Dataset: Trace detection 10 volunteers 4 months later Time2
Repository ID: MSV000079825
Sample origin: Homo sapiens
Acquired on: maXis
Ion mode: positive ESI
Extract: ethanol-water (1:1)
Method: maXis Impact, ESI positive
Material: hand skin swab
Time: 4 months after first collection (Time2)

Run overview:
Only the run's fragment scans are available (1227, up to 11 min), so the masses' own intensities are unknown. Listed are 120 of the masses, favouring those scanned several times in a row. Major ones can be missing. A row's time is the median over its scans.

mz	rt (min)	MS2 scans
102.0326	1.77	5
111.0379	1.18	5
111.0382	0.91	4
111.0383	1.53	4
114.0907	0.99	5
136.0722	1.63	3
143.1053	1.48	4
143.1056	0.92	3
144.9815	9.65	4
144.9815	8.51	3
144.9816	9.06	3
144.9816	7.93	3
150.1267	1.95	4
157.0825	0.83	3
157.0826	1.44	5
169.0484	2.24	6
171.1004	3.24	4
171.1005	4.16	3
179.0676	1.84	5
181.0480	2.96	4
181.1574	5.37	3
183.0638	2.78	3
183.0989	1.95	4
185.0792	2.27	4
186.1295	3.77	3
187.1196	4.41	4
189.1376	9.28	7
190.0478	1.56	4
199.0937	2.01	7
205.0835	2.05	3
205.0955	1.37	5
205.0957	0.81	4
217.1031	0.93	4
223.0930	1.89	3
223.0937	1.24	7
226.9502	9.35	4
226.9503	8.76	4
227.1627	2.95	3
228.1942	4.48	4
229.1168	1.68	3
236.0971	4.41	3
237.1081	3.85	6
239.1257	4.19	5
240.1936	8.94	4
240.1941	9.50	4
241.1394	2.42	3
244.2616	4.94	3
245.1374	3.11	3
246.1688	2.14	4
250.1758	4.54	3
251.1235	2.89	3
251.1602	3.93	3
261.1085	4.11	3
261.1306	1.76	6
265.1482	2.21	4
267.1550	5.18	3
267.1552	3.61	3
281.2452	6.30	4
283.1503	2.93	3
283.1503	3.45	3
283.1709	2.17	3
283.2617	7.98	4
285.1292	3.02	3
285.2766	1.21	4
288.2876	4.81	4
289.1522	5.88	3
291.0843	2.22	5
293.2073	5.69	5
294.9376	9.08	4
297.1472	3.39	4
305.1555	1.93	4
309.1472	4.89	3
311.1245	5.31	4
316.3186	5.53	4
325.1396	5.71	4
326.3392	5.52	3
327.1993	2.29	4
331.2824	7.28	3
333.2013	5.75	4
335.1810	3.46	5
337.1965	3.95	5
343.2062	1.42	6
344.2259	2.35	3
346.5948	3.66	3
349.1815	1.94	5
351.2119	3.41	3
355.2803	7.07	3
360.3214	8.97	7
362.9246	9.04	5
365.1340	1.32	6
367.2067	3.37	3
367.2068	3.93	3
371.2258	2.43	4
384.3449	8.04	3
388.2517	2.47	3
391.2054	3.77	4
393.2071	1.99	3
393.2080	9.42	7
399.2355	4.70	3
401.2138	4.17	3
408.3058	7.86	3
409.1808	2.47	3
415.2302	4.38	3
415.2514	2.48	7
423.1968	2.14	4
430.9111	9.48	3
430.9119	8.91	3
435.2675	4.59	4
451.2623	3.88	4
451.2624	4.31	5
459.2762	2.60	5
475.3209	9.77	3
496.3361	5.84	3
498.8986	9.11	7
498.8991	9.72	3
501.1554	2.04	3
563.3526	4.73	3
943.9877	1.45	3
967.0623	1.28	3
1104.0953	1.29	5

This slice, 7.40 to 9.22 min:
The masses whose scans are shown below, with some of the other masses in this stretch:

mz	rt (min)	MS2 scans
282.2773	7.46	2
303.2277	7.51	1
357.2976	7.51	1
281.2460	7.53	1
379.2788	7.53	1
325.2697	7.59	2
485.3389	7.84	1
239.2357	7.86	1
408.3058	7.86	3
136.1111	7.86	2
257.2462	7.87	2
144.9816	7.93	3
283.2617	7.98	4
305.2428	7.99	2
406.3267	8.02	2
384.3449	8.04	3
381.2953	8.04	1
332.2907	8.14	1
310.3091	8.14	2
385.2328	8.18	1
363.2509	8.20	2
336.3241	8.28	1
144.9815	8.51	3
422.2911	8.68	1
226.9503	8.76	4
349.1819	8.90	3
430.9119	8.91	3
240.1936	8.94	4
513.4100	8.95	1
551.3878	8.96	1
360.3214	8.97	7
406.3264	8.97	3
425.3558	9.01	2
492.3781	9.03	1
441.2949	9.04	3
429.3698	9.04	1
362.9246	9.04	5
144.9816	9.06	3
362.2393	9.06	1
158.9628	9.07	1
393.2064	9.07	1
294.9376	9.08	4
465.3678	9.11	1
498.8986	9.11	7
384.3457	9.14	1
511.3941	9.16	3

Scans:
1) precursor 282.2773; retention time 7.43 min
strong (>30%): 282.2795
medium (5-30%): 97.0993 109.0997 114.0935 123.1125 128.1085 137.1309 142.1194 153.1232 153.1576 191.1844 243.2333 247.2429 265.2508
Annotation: Likely the lipid FA 18:1 amide (C18H35NO, [M+H]+).

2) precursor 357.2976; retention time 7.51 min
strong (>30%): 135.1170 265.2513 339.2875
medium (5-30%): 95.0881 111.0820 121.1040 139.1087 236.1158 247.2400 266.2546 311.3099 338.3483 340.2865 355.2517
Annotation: Composition C21H41O4+; not identified further. (p = 0.94).
Peaks: 339.2875 C21H39O3+ (H2O lost); 265.2513 C18H33O+ (C3H8O3 lost); 247.2400 C18H31+; 135.1170 C10H15+; 111.0820 C7H11O+

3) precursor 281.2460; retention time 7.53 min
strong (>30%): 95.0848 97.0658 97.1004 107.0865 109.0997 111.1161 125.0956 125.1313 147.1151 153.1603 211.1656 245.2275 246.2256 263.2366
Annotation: Likely the lipid FA 18:2 (C18H32O2, [M+H]+). (p = 0.81).
Peaks: 263.2366 C18H31O+ (H2O lost); 245.2275 C18H29+ (2 H2O lost); 147.1151 C11H15+; 125.1313 C9H17+ (C9H16O2 lost); 125.0956 C8H13O+ (C10H20O lost); 111.1161 C8H15+ (C10H18O2 lost); 109.0997 C8H13+ (C10H20O2 lost); 107.0865 C8H11+ (C10H22O2 lost); 97.1004 C7H13+ (C11H20O2 lost); 97.0658 C6H9O+ (C12H24O lost); 95.0848 C7H11+ (C11H22O2 lost)

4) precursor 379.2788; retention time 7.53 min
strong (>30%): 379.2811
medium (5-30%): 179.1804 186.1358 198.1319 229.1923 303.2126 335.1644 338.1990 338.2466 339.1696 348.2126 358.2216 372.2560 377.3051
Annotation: Composition C21H40NaO4+; not identified further. Another ion of the same compound would help confirm this.

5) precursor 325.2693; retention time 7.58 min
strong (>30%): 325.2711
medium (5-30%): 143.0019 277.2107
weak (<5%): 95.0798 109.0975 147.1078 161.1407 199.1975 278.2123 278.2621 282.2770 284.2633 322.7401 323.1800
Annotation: Composition C18H38NaO3+; not identified further. Another ion of the same compound would help confirm this.

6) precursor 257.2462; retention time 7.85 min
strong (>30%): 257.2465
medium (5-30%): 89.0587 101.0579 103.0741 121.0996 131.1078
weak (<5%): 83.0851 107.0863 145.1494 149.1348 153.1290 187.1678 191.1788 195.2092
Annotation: Ion formula probably C16H33O2+. (p = 0.86).
Peaks: 257.2465 precursor; 195.2092 C14H27+ (C2H6O2 lost); 191.1788 C14H23+; 187.1678 C11H23O2+ (C5H10 lost); 131.1078 C7H15O2+ (C9H18 lost); 121.0996 C9H13+; 107.0863 C8H11+; 103.0741 C5H11O2+ (C11H22 lost); 101.0579 C5H9O2+ (C11H24 lost); 83.0851 C6H11+ (C10H22O2 lost)
Possible structures for C16H32O2 [M+H]+ (probability): Methyl pentadecanoate, CCCCCCCCCCCCCCC(=O)OC: 0.25; other: 0.75

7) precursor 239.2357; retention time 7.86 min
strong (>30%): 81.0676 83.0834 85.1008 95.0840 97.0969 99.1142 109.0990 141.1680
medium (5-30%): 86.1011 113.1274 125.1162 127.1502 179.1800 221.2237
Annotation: Composition C16H31O+; not identified further. Some main peaks are unassigned, so the spectrum may be mixed.

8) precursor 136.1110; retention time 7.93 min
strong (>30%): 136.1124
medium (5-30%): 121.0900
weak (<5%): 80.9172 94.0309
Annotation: Ion formula probably C9H14N+. (p = 0.54)

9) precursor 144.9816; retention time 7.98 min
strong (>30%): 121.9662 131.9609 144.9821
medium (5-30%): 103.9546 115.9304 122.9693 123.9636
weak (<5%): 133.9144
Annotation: Likely inorganic or metal-containing ion. (p = 0.80)

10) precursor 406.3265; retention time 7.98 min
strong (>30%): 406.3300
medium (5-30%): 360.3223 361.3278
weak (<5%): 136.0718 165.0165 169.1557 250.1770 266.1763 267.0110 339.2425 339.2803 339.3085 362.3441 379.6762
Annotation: Ion formula probably C25H44NO3+. A better scan would help confirm this. (p = 0.78).
Peaks: 406.3300 precursor; 362.3441 C24H44NO+ (CO2 lost); 360.3223 C24H42NO+ (CH2O2 lost); 266.1763 C15H24NO3+ (C10H20 lost); 250.1770 C15H24NO2+ (C10H20O lost)
Possible structures for C25H43NO3 [M+H]+ (probability): 2-amino-3-(4-hexadecoxyphenyl)propanoic acid, CCCCCCCCCCCCCCCCOc1ccc(CC(N)C(=O)O)cc1: 0.11; 2-(hexadecylamino)-3-(4-hydroxyphenyl)propanoic acid, CCCCCCCCCCCCCCCCNC(Cc1ccc(O)cc1)C(=O)O: 0.07; other: 0.82

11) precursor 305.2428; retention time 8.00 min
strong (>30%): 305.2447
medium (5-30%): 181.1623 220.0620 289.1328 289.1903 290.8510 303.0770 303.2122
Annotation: Composition C18H34NaO2+; not identified further. Another ion of the same compound would help confirm this.

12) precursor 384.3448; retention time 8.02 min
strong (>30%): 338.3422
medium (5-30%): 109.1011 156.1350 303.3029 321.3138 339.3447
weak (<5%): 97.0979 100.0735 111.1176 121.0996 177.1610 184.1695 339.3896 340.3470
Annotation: Ion formula probably C23H46NO3+. (p = 0.81).
Peaks: 338.3422 C22H44NO+ (CH2O2 lost); 321.3138 C22H41O+ (CH5NO2 lost); 303.3029 C22H39+; 184.1695 C11H22NO+; 111.1176 C8H15+; 109.1011 C8H13+

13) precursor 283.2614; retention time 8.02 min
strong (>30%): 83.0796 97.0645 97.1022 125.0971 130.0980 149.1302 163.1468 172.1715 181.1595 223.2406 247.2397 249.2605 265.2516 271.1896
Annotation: Ion formula probably C18H35O2+. Some main peaks are unassigned, so the spectrum may be mixed.

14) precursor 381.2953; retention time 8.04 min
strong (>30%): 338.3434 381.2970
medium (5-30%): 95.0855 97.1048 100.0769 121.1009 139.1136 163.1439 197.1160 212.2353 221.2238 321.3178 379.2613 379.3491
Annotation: Ion formula probably C21H42NaO4+. Another ion of the same compound would help confirm this.

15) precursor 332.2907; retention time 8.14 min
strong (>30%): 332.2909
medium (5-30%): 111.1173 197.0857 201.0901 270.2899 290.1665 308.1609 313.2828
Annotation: Ion formula probably C20H39NNaO+. Another ion of the same compound would help confirm this.

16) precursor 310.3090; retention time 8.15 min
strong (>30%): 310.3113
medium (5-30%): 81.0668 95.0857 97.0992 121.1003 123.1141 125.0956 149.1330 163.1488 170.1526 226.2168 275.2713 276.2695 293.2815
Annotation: Likely the lipid FA 20:1 amide (C20H39NO, [M+H]+). (p = 0.75).
Peaks: 310.3113 precursor; 293.2815 C20H37O+ (NH3 lost); 276.2695 C19H34N+; 275.2713 C20H35+ (H2O + NH3 lost); 226.2168 C14H28NO+ (C6H12 lost); 170.1526 C10H20NO+ (C10H20 lost); 163.1488 C12H19+; 149.1330 C11H17+; 125.0956 C8H13O+ (C12H27N lost); 121.1003 C9H13+; 97.0992 C7H13+; 95.0857 C7H11+

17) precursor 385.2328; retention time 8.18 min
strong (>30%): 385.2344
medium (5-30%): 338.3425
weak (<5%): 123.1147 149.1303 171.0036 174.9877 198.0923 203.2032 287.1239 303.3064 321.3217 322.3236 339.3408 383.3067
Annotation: Composition C22H34NaO4+; not identified further. Another ion of the same compound would help confirm this.

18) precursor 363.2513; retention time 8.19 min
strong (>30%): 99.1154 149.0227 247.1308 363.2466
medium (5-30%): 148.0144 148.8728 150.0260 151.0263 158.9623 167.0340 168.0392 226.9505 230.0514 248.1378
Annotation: Ion C22H35O4+, likely [M+H]+ of C22H34O4; structure open. (p = 0.93).
Peaks: 247.1308 C15H19O3+ (C7H16O lost); 167.0340 C8H7O4+ (C14H28 lost); 149.0227 C8H5O3+; 99.1154 C7H15+
Possible structures for C22H34O4 [M+H]+ (probability): Diisoheptyl phthalate, CC(C)CCCCOC(=O)c1ccccc1C(=O)OCCCCC(C)C: 0.24; Diheptyl phthalate, CCCCCCCOC(=O)c1ccccc1C(=O)OCCCCCCC: 0.13; bis(4-methylhexyl) benzene-1,2-dicarboxylate, CCC(C)CCCOC(=O)c1ccccc1C(=O)OCCCC(C)CC: 0.08; bis(4,4-dimethylpentyl) benzene-1,2-dicarboxylate, CC(C)(C)CCCOC(=O)c1ccccc1C(=O)OCCCC(C)(C)C: 0.06; bis(2,4-dimethylpentan-3-yl) benzene-1,2-dicarboxylate, CC(C)C(OC(=O)c1ccccc1C(=O)OC(C(C)C)C(C)C)C(C)C: 0.04; other: 0.45

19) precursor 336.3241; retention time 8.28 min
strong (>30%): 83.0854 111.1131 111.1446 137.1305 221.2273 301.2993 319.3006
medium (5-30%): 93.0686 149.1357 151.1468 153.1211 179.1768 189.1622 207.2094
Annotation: Ion formula probably C22H42NO+. This spectrum alone may not be enough to confirm it.

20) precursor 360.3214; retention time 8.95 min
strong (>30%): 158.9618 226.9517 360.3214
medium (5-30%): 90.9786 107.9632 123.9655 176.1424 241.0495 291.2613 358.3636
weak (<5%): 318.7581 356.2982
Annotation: Ion formula probably C22H43NNaO+. Another ion of the same compound would help confirm this. Some main peaks are unassigned, so the spectrum may be mixed.

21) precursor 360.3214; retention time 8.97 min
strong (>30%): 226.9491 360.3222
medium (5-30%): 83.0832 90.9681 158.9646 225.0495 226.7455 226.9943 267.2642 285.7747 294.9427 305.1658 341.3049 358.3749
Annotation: Ion formula probably C22H43NNaO+. Another ion of the same compound would help confirm this. Some main peaks are unassigned, so the spectrum may be mixed.

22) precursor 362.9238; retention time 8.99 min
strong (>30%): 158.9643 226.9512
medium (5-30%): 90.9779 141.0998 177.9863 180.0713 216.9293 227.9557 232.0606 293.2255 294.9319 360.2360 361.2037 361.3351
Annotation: Likely salt cluster ion. (p = 0.80)

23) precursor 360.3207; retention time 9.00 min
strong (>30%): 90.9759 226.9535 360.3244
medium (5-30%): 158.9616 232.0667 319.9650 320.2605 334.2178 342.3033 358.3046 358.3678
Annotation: Ion formula probably C22H43NNaO+. Another ion of the same compound would help confirm this. Some main peaks are unassigned, so the spectrum may be mixed.

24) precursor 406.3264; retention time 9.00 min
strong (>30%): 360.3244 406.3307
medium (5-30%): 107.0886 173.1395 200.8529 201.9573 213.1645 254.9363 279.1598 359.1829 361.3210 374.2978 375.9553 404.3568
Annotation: Ion formula probably C23H45NNaO3+. Another ion of the same compound would help confirm this.

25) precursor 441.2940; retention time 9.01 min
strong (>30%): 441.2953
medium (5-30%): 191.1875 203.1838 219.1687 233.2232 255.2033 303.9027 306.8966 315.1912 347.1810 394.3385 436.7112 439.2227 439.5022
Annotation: Ion formula probably C26H42NaO4+. Another ion of the same compound would help confirm this.

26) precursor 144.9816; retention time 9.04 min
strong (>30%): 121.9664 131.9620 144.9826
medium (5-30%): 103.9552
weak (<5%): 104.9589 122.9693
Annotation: Likely inorganic or metal-containing ion. (p = 0.80)

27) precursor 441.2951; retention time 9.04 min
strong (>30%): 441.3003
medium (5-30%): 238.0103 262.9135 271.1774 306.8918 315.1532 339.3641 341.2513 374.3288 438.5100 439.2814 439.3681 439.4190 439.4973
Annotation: Ion formula probably C26H42NaO4+. Another ion of the same compound would help confirm this.

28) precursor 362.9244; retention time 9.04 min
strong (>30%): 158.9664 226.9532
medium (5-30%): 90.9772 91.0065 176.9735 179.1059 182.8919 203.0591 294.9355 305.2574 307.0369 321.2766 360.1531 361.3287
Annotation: Likely salt cluster ion. (p = 0.80)

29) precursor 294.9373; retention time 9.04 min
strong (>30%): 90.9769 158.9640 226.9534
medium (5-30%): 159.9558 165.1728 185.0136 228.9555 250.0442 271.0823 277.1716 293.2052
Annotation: Likely salt cluster ion. A better scan would help confirm this. (p = 0.90)

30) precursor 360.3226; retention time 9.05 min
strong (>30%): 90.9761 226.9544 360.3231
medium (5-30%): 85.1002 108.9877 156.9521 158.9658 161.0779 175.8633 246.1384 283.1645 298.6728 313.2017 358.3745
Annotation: Ion formula probably C22H43NNaO+. Another ion of the same compound would help confirm this. Some main peaks are unassigned, so the spectrum may be mixed.

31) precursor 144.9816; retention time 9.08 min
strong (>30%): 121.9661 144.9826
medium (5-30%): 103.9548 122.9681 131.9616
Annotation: Likely inorganic or metal-containing ion. (p = 0.80)

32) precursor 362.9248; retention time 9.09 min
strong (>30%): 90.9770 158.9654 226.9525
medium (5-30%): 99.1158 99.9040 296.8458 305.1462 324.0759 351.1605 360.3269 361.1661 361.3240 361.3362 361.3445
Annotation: Likely salt cluster ion. A better scan would help confirm this. (p = 0.78)

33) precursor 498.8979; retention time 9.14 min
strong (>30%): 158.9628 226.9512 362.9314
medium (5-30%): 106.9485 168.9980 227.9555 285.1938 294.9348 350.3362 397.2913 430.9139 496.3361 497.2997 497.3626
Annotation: Likely salt cluster ion. A better scan would help confirm this. (p = 0.71)

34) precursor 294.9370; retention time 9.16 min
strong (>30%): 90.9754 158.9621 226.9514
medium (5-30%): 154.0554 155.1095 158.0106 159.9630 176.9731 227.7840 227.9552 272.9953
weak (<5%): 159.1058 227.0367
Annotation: Likely salt cluster ion. (p = 0.97)

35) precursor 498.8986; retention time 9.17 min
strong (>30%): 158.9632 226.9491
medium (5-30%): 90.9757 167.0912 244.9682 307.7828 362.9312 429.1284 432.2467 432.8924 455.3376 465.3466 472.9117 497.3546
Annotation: Likely salt cluster ion. A better scan would help confirm this. (p = 0.68)

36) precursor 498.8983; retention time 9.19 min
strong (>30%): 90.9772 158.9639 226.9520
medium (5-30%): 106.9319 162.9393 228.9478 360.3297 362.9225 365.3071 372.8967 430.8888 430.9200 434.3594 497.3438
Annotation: Likely salt cluster ion. A better scan would help confirm this. (p = 0.70)

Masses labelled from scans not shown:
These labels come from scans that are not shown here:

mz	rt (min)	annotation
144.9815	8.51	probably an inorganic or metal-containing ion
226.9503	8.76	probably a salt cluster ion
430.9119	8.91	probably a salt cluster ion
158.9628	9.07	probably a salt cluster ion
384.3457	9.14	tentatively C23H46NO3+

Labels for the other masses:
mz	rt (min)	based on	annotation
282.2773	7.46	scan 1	likely FA 18:1 amide, C18H35NO [M+H]+, usually a lab contaminant
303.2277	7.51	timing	probably [M+Na]+ of the molecule that gives 281.2460 (likely FA 18:2)
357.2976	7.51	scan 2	C21H41O4+
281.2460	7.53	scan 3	likely FA 18:2, C18H32O2 [M+H]+
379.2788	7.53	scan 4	probably C21H40NaO4+
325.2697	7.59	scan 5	probably C18H38NaO3+
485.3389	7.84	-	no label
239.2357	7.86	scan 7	probably C16H31O+ (the spectrum may be mixed)
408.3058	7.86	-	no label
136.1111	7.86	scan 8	tentatively C9H14N+
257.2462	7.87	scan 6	tentatively C16H33O2+
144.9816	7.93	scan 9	probably an inorganic or metal-containing ion
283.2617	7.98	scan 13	tentatively C18H35O2+ (the spectrum may be mixed)
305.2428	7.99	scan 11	probably C18H34NaO2+
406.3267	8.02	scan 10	tentatively C25H44NO3+
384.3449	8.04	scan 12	tentatively C23H46NO3+
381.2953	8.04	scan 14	tentatively C21H42NaO4+
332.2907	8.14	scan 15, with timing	probably [M+Na]+ of the molecule that gives 310.3091 (likely FA 20:1 amide), usually a lab contaminant
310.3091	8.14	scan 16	likely FA 20:1 amide, C20H39NO [M+H]+, usually a lab contaminant
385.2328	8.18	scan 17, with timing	probably [M+Na]+ of the molecule that gives 363.2509 (C22H34O4)
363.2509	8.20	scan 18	probably C22H34O4 [M+H]+
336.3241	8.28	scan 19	tentatively C22H42NO+
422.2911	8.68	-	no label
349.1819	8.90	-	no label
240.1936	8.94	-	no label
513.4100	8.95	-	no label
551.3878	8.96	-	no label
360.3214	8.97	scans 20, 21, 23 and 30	tentatively C22H43NNaO+ (the spectrum may be mixed)
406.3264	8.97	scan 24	tentatively C23H45NNaO3+
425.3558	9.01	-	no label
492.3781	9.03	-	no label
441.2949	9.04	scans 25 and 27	tentatively C26H42NaO4+
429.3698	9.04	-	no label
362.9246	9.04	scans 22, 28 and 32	probably a salt cluster ion
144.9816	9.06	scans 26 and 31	probably an inorganic or metal-containing ion
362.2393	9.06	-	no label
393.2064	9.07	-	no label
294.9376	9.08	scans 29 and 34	probably a salt cluster ion
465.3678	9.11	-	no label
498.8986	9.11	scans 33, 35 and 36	probably a salt cluster ion
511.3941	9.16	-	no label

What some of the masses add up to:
- At 7.53 min, 2 masses probably come from one molecule, likely FA 18:2 (C18H32O2): 281.2460 [M+H]+ and 303.2277 [M+Na]+.
- At 8.14 min, 2 masses probably come from one molecule, likely FA 20:1 amide (C20H39NO), usually a lab contaminant: 310.3091 [M+H]+ and 332.2907 [M+Na]+.
- At 8.20 min, 2 masses probably come from one molecule, C22H34O4: 363.2509 [M+H]+ and 385.2328 [M+Na]+.